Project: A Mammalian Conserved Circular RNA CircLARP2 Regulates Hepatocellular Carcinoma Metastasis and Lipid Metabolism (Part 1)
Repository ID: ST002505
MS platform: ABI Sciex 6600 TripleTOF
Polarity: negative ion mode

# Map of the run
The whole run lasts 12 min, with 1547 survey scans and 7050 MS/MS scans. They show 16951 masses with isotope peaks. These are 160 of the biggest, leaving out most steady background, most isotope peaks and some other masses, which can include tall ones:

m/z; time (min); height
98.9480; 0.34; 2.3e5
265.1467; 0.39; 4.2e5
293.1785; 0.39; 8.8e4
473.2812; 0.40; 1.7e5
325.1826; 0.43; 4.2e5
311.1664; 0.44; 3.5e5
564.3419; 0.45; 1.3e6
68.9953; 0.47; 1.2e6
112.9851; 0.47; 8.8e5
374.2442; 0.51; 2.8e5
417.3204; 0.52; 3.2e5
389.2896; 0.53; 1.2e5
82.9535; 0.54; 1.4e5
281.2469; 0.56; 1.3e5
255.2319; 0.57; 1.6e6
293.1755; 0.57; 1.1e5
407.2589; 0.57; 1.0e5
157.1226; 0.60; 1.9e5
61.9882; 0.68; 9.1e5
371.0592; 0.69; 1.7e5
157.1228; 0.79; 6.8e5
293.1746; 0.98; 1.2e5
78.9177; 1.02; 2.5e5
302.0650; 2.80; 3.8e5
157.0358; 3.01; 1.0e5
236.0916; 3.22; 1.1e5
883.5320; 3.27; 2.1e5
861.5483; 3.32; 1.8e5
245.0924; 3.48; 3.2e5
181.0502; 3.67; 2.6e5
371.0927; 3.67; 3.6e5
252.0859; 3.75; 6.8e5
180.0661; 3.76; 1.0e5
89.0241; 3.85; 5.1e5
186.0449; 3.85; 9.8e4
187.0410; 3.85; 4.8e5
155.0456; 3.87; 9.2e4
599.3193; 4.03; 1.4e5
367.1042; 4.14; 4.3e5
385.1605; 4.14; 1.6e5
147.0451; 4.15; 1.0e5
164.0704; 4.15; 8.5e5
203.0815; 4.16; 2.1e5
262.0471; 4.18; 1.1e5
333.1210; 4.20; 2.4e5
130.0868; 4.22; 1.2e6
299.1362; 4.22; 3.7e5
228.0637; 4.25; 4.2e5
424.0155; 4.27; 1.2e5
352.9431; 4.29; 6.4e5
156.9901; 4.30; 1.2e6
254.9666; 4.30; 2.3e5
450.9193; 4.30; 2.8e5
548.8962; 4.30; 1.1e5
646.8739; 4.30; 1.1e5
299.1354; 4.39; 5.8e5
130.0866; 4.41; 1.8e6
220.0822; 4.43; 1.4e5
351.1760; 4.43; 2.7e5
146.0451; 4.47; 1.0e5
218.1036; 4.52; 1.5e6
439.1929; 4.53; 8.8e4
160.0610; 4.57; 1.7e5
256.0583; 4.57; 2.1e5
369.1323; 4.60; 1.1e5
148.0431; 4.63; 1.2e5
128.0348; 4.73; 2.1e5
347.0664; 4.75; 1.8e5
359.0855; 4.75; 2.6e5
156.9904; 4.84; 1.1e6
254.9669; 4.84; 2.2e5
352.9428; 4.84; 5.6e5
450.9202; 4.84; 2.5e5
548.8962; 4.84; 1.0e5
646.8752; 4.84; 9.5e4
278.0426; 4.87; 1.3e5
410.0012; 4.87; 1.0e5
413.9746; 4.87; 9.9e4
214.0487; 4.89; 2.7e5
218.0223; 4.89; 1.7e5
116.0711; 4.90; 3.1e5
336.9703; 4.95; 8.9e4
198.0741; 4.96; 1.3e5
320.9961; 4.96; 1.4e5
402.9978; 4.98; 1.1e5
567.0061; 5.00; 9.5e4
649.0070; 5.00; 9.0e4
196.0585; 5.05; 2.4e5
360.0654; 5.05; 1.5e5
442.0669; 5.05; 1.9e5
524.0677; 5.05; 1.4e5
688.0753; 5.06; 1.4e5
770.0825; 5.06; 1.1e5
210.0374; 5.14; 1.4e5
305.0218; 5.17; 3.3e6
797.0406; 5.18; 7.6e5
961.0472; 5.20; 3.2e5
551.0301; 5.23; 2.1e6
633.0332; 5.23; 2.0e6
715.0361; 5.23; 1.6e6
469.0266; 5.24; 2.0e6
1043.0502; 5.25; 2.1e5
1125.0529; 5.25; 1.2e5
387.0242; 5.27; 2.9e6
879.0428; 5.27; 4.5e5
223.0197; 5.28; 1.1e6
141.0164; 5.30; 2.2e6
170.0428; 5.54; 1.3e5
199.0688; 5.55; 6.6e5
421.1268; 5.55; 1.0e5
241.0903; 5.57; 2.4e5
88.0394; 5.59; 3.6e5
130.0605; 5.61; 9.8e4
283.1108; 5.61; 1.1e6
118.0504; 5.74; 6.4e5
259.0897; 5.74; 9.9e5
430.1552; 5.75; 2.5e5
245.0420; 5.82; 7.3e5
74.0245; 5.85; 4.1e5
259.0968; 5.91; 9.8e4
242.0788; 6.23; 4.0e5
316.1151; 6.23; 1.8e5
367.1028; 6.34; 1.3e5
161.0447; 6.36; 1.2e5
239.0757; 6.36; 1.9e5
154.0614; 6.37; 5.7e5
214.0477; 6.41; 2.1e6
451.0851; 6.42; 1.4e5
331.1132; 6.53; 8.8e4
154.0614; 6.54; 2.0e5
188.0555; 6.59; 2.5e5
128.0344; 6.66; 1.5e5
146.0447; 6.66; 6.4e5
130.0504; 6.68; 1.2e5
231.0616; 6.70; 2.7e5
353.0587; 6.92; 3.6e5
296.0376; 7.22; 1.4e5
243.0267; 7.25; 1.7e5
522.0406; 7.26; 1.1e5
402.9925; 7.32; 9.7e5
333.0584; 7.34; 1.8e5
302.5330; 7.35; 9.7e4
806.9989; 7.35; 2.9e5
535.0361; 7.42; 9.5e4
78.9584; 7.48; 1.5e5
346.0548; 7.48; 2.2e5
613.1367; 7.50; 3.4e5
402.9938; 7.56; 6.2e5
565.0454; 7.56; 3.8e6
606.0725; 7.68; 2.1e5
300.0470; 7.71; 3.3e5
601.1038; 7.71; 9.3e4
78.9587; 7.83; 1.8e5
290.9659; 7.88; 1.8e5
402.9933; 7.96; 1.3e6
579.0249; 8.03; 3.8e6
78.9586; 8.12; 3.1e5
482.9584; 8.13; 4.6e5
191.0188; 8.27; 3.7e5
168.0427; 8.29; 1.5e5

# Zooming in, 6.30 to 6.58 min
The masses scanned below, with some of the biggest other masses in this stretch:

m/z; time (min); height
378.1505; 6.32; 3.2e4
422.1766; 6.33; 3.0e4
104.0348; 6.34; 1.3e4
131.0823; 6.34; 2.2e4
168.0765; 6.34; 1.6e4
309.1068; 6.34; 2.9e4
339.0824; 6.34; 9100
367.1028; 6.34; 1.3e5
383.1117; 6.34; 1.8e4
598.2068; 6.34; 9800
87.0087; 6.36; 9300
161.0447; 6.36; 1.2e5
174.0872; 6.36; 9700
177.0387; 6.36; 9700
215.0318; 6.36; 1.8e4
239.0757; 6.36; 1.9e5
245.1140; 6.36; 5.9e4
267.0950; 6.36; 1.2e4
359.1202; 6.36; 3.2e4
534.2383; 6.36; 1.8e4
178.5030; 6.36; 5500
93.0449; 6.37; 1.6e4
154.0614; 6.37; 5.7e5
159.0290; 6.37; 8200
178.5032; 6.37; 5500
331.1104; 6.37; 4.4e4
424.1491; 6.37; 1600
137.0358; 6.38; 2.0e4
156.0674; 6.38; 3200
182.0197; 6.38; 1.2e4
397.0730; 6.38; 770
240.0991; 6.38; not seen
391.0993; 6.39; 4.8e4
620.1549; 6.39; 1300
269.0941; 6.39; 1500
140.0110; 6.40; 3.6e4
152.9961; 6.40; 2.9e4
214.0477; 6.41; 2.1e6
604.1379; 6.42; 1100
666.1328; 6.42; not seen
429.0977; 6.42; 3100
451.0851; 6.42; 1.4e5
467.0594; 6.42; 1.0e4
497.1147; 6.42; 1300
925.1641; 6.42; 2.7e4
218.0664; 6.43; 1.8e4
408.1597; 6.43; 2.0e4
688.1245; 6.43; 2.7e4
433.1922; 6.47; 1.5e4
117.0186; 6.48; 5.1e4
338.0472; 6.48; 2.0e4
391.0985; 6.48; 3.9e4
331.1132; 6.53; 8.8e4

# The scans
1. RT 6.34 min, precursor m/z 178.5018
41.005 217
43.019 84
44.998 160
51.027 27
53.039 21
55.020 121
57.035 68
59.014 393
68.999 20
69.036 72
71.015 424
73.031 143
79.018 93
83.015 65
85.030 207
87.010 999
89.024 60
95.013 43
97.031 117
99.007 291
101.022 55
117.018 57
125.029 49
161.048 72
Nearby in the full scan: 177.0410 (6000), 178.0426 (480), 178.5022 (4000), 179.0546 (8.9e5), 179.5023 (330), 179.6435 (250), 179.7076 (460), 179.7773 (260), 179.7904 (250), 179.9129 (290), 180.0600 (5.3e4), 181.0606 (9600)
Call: Unassigned. The spectrum may be mixed.

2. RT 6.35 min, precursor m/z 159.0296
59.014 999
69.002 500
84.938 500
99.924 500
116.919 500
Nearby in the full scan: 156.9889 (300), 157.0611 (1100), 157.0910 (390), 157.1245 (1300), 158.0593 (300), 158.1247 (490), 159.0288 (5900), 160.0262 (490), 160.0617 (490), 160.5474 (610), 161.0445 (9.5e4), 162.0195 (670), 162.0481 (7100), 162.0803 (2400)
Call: Ion C6H7O5-, likely [M-H]- of C6H8O5; structure open. Some main peaks are unassigned, so the spectrum may be mixed.

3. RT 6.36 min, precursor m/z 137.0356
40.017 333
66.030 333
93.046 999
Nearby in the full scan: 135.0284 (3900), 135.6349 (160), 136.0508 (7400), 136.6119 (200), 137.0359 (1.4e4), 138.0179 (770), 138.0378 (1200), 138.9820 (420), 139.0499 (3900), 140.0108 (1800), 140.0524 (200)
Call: Ion formula C6H5N2O2-; adduct and structure open. May be an in-source fragment. (p = 1.00).
Fragment ions: 93.046 C5H5N2-

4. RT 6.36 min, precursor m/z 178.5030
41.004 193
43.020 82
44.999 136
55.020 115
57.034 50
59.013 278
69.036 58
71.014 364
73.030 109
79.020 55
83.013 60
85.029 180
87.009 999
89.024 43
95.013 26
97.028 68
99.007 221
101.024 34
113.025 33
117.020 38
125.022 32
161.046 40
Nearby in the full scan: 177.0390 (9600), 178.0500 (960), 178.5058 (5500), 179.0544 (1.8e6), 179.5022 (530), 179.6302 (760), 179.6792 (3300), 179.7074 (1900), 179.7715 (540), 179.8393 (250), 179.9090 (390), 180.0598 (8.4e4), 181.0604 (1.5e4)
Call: Unknown. The spectrum may be mixed.

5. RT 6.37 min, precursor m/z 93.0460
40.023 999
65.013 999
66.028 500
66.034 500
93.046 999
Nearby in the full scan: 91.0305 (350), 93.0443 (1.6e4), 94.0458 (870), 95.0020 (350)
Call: Appears at about the same time as scan 3, which has this ion among its fragments, so it may be a piece formed before the scan. From this scan alone: Ion formula C5H5N2-; adduct and structure open. May be an in-source fragment. (p = 0.99).
Fragment ions: 65.013 C3HN2- | 66.034 C4H4N- | 93.046 precursor

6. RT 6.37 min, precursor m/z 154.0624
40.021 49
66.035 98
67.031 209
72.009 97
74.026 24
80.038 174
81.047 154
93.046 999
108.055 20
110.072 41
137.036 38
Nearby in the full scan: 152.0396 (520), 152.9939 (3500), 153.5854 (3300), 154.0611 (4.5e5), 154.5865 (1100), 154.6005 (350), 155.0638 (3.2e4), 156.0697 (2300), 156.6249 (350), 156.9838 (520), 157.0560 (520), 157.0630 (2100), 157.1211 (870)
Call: Putatively histidine (C6H9N3O2, [M-H]-): NC(Cc1cnc[nH]1)C(=O)O.
Fragment ions: 66.035 C4H4N- | 67.031 C3H3N2- | 72.009 C2H2NO2- | 81.047 C4H5N2- | 93.046 C5H5N2- | 108.055 C5H6N3- | 110.072 C5H8N3- | 137.036 C6H5N2O2-

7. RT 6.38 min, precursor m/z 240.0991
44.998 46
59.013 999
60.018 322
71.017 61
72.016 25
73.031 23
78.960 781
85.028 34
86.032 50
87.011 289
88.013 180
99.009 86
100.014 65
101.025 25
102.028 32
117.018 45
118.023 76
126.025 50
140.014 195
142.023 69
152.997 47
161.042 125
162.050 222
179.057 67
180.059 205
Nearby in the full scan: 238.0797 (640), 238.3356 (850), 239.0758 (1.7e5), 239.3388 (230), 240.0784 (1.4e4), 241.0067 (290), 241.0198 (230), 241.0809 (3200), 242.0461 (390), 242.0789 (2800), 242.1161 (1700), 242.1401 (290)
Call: Small ions: 99.009 C4H3O3-, 59.013 C2H3O2-.

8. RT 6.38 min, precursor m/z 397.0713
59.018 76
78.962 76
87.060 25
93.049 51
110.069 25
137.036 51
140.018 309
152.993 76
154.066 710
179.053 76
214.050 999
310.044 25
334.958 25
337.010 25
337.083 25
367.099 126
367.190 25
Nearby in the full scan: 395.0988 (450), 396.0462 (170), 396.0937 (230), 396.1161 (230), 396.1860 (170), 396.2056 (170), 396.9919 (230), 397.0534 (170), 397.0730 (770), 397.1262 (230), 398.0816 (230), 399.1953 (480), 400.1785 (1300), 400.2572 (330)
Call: Candidate ion formulas, none certain: C16H17N2O8S-, score 0.59. If right, neutral C16H18N2O8S, [M-H]-. If C16H17N2O8S-: fragment formulas: 214.050 C12H8NO3-, 179.053 C10H11OS-, 154.066 C11H8N-, 140.018 C6H6NOS-, 137.036 C6H5N2O2-, 93.049 C2H9N2S-. The spectrum may be mixed.

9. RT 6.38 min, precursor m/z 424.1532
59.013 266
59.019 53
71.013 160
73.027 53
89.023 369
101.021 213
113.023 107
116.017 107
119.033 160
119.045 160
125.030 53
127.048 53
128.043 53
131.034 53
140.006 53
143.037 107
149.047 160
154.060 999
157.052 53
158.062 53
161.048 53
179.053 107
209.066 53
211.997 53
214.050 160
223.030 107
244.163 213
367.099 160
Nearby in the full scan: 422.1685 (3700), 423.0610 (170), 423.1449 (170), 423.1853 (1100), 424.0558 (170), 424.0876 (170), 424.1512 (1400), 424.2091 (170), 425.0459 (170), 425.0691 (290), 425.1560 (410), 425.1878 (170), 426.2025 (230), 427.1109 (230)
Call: Small ions: 71.013 C3H3O2-, 59.013 C2H3O2-. Candidate ion formulas, none certain: C19H26N3O6S-, score 0.10.

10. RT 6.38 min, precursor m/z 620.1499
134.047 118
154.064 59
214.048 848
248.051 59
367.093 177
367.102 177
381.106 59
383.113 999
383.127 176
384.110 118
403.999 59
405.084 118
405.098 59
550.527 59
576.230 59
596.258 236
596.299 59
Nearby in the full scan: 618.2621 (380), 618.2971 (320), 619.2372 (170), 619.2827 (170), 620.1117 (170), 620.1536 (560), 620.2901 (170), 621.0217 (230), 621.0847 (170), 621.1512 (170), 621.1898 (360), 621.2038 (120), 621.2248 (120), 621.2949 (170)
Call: Candidate ion formulas, none certain: C28H31NO13P-, score 0.10.

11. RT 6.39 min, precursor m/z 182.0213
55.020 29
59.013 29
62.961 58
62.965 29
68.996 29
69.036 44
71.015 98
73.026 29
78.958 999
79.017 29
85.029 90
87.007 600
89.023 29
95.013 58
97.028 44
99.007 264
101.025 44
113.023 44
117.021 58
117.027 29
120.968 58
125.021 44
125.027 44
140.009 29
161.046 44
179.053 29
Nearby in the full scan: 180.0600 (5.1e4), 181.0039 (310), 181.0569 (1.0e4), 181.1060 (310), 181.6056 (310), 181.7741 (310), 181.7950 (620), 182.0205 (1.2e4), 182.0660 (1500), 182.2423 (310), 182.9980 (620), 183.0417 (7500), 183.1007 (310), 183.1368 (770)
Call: Ion C4H9NO5P-, likely [M-H]- of C4H10NO5P; structure open. A better scan would help confirm this. (p = 0.91).
Fragment ions: 69.036 C4H5O- | 71.015 C3H3O2- | 78.958 O3P- | 85.029 C4H5O2-
Chance of each structure for C4H10NO5P [M-H]-: 2-aminoethyl 2-oxoethyl hydrogen phosphate, NCCOP(=O)(O)OCC=O: 0.39 | CC(=O)OP(=O)(O)OCCN (in silico): 0.08 | none of these: 0.53

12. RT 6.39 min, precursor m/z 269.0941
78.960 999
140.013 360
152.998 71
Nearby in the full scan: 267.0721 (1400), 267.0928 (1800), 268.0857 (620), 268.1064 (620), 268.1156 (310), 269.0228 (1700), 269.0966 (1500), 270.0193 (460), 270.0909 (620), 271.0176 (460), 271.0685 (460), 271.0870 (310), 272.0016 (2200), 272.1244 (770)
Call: Ion formula probably C13H18O4P-. (p = 0.66) The spectrum may be mixed.
Fragment ions: 78.960 O3P-

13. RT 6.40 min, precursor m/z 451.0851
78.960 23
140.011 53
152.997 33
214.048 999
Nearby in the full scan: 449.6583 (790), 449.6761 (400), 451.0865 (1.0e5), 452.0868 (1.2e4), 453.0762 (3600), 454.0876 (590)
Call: Ion formula probably C10H26N2NaO12P2-. This ion alone may not settle the call. (p = 0.76)

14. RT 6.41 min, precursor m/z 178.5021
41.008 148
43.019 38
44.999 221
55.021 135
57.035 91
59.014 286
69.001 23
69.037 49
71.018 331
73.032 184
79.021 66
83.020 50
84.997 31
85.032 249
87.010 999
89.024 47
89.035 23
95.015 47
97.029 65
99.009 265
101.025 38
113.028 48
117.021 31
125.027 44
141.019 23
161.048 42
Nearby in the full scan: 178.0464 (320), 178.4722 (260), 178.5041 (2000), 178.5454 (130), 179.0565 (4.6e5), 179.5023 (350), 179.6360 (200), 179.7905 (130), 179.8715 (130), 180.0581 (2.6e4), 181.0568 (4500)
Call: Unassigned. The spectrum may be mixed.

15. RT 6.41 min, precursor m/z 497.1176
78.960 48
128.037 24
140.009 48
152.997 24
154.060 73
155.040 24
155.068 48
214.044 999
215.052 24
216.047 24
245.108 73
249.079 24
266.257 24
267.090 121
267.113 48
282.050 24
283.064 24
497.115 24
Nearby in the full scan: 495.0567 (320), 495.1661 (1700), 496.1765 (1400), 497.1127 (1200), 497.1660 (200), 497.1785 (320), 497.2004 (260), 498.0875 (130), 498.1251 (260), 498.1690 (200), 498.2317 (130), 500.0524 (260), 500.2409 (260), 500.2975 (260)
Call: Not annotated.

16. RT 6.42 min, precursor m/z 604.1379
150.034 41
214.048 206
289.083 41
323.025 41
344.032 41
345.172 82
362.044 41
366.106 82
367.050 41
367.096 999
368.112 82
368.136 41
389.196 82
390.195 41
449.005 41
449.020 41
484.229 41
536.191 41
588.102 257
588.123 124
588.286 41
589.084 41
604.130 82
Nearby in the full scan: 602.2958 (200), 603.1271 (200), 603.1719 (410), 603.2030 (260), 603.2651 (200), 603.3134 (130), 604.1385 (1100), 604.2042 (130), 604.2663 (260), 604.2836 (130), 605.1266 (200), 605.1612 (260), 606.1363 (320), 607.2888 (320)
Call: Candidate ion formulas, none certain: C31H27NO10P-, score 0.11.

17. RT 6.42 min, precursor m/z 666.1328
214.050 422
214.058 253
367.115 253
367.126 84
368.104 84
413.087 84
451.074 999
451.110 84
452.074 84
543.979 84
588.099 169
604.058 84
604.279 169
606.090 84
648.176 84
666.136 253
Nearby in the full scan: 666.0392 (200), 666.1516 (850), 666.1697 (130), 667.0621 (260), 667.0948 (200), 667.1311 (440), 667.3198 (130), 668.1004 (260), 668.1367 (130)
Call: Candidate ion formulas, none certain: C28H28NO18-, score 0.31.

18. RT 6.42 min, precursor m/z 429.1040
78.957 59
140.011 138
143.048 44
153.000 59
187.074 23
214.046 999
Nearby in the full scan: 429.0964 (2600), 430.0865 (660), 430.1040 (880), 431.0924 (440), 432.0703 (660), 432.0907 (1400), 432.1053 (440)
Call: Ion formula probably C10H27N2O12P2-. (p = 0.78).
Fragment ions: 140.011 C2H7NO4P- | 143.048 C3H12O4P-

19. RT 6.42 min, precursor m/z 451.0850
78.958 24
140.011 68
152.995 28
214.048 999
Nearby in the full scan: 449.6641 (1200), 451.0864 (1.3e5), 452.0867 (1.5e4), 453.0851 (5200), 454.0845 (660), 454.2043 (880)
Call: Ion formula probably C10H26N2NaO12P2-. This ion alone may not settle the call. (p = 0.74)

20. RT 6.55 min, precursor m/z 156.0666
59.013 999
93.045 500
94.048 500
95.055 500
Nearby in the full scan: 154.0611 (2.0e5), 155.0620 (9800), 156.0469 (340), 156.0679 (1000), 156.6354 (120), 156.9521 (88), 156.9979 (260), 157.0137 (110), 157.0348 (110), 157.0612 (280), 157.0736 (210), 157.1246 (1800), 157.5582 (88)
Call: Ion formula probably C7H10NO3-. The spectrum may be mixed.

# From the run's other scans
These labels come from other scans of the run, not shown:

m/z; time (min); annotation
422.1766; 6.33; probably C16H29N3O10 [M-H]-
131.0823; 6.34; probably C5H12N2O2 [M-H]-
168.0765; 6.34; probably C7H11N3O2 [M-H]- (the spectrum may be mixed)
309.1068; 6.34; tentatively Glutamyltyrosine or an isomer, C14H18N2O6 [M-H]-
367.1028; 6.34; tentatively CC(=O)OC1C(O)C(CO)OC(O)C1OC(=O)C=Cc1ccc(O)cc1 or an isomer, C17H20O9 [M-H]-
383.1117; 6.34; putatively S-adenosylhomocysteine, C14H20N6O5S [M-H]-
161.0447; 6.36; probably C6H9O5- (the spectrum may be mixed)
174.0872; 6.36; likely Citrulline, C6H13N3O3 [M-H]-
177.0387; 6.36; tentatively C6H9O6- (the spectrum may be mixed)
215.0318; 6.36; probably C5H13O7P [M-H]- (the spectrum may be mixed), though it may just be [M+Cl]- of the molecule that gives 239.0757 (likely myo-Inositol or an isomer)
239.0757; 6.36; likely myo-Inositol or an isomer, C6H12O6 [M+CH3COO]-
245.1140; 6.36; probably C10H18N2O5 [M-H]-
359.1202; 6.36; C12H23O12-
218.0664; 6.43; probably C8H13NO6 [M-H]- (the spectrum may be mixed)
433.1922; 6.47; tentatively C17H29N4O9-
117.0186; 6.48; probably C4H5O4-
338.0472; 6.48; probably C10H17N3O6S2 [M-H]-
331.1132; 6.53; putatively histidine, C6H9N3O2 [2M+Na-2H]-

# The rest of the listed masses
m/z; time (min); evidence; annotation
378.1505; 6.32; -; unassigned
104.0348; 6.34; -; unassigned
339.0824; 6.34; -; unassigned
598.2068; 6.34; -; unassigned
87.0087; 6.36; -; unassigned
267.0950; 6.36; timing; probably [M+Na-2H]- of the molecule that gives 245.1140 (C10H18N2O5)
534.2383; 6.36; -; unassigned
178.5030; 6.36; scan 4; unassigned
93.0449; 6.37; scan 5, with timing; C5H5N2-, probably an in-source fragment of the molecule that gives 154.0614 (putatively histidine)
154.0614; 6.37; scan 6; putatively histidine, C6H9N3O2 [M-H]-
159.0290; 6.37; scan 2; probably C6H8O5 [M-H]- (the spectrum may be mixed)
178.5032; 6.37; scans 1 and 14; unassigned
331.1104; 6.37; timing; probably [2M+Na-2H]- of the molecule that gives 154.0614 (putatively histidine)
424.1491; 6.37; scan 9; unassigned
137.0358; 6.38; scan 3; C6H5N2O2-
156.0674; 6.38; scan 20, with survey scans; probably an isotope peak of 154.0614, and not the ion that its scan alone suggests
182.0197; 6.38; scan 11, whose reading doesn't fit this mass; unassigned
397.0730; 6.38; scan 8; unassigned
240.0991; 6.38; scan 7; unassigned
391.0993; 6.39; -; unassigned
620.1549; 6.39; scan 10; unassigned
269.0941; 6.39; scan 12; tentatively C13H18O4P- (the spectrum may be mixed)
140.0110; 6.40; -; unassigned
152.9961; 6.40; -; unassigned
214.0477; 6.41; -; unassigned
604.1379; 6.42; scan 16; unassigned
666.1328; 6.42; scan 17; unassigned
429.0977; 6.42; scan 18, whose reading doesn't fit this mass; unassigned
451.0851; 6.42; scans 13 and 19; tentatively C10H26N2NaO12P2-
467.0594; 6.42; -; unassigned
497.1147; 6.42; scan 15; unassigned
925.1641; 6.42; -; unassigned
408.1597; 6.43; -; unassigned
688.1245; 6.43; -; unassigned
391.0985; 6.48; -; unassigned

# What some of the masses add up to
- At 6.36 min, 2 masses probably come from one molecule, C10H18N2O5: 245.1140 [M-H]- and 267.0950 [M+Na-2H]-.
- At 6.37 min, 3 masses probably come from one molecule, putatively histidine (C6H9N3O2): 154.0614 [M-H]-, 331.1104 [2M+Na-2H]- and 93.0449 fragment.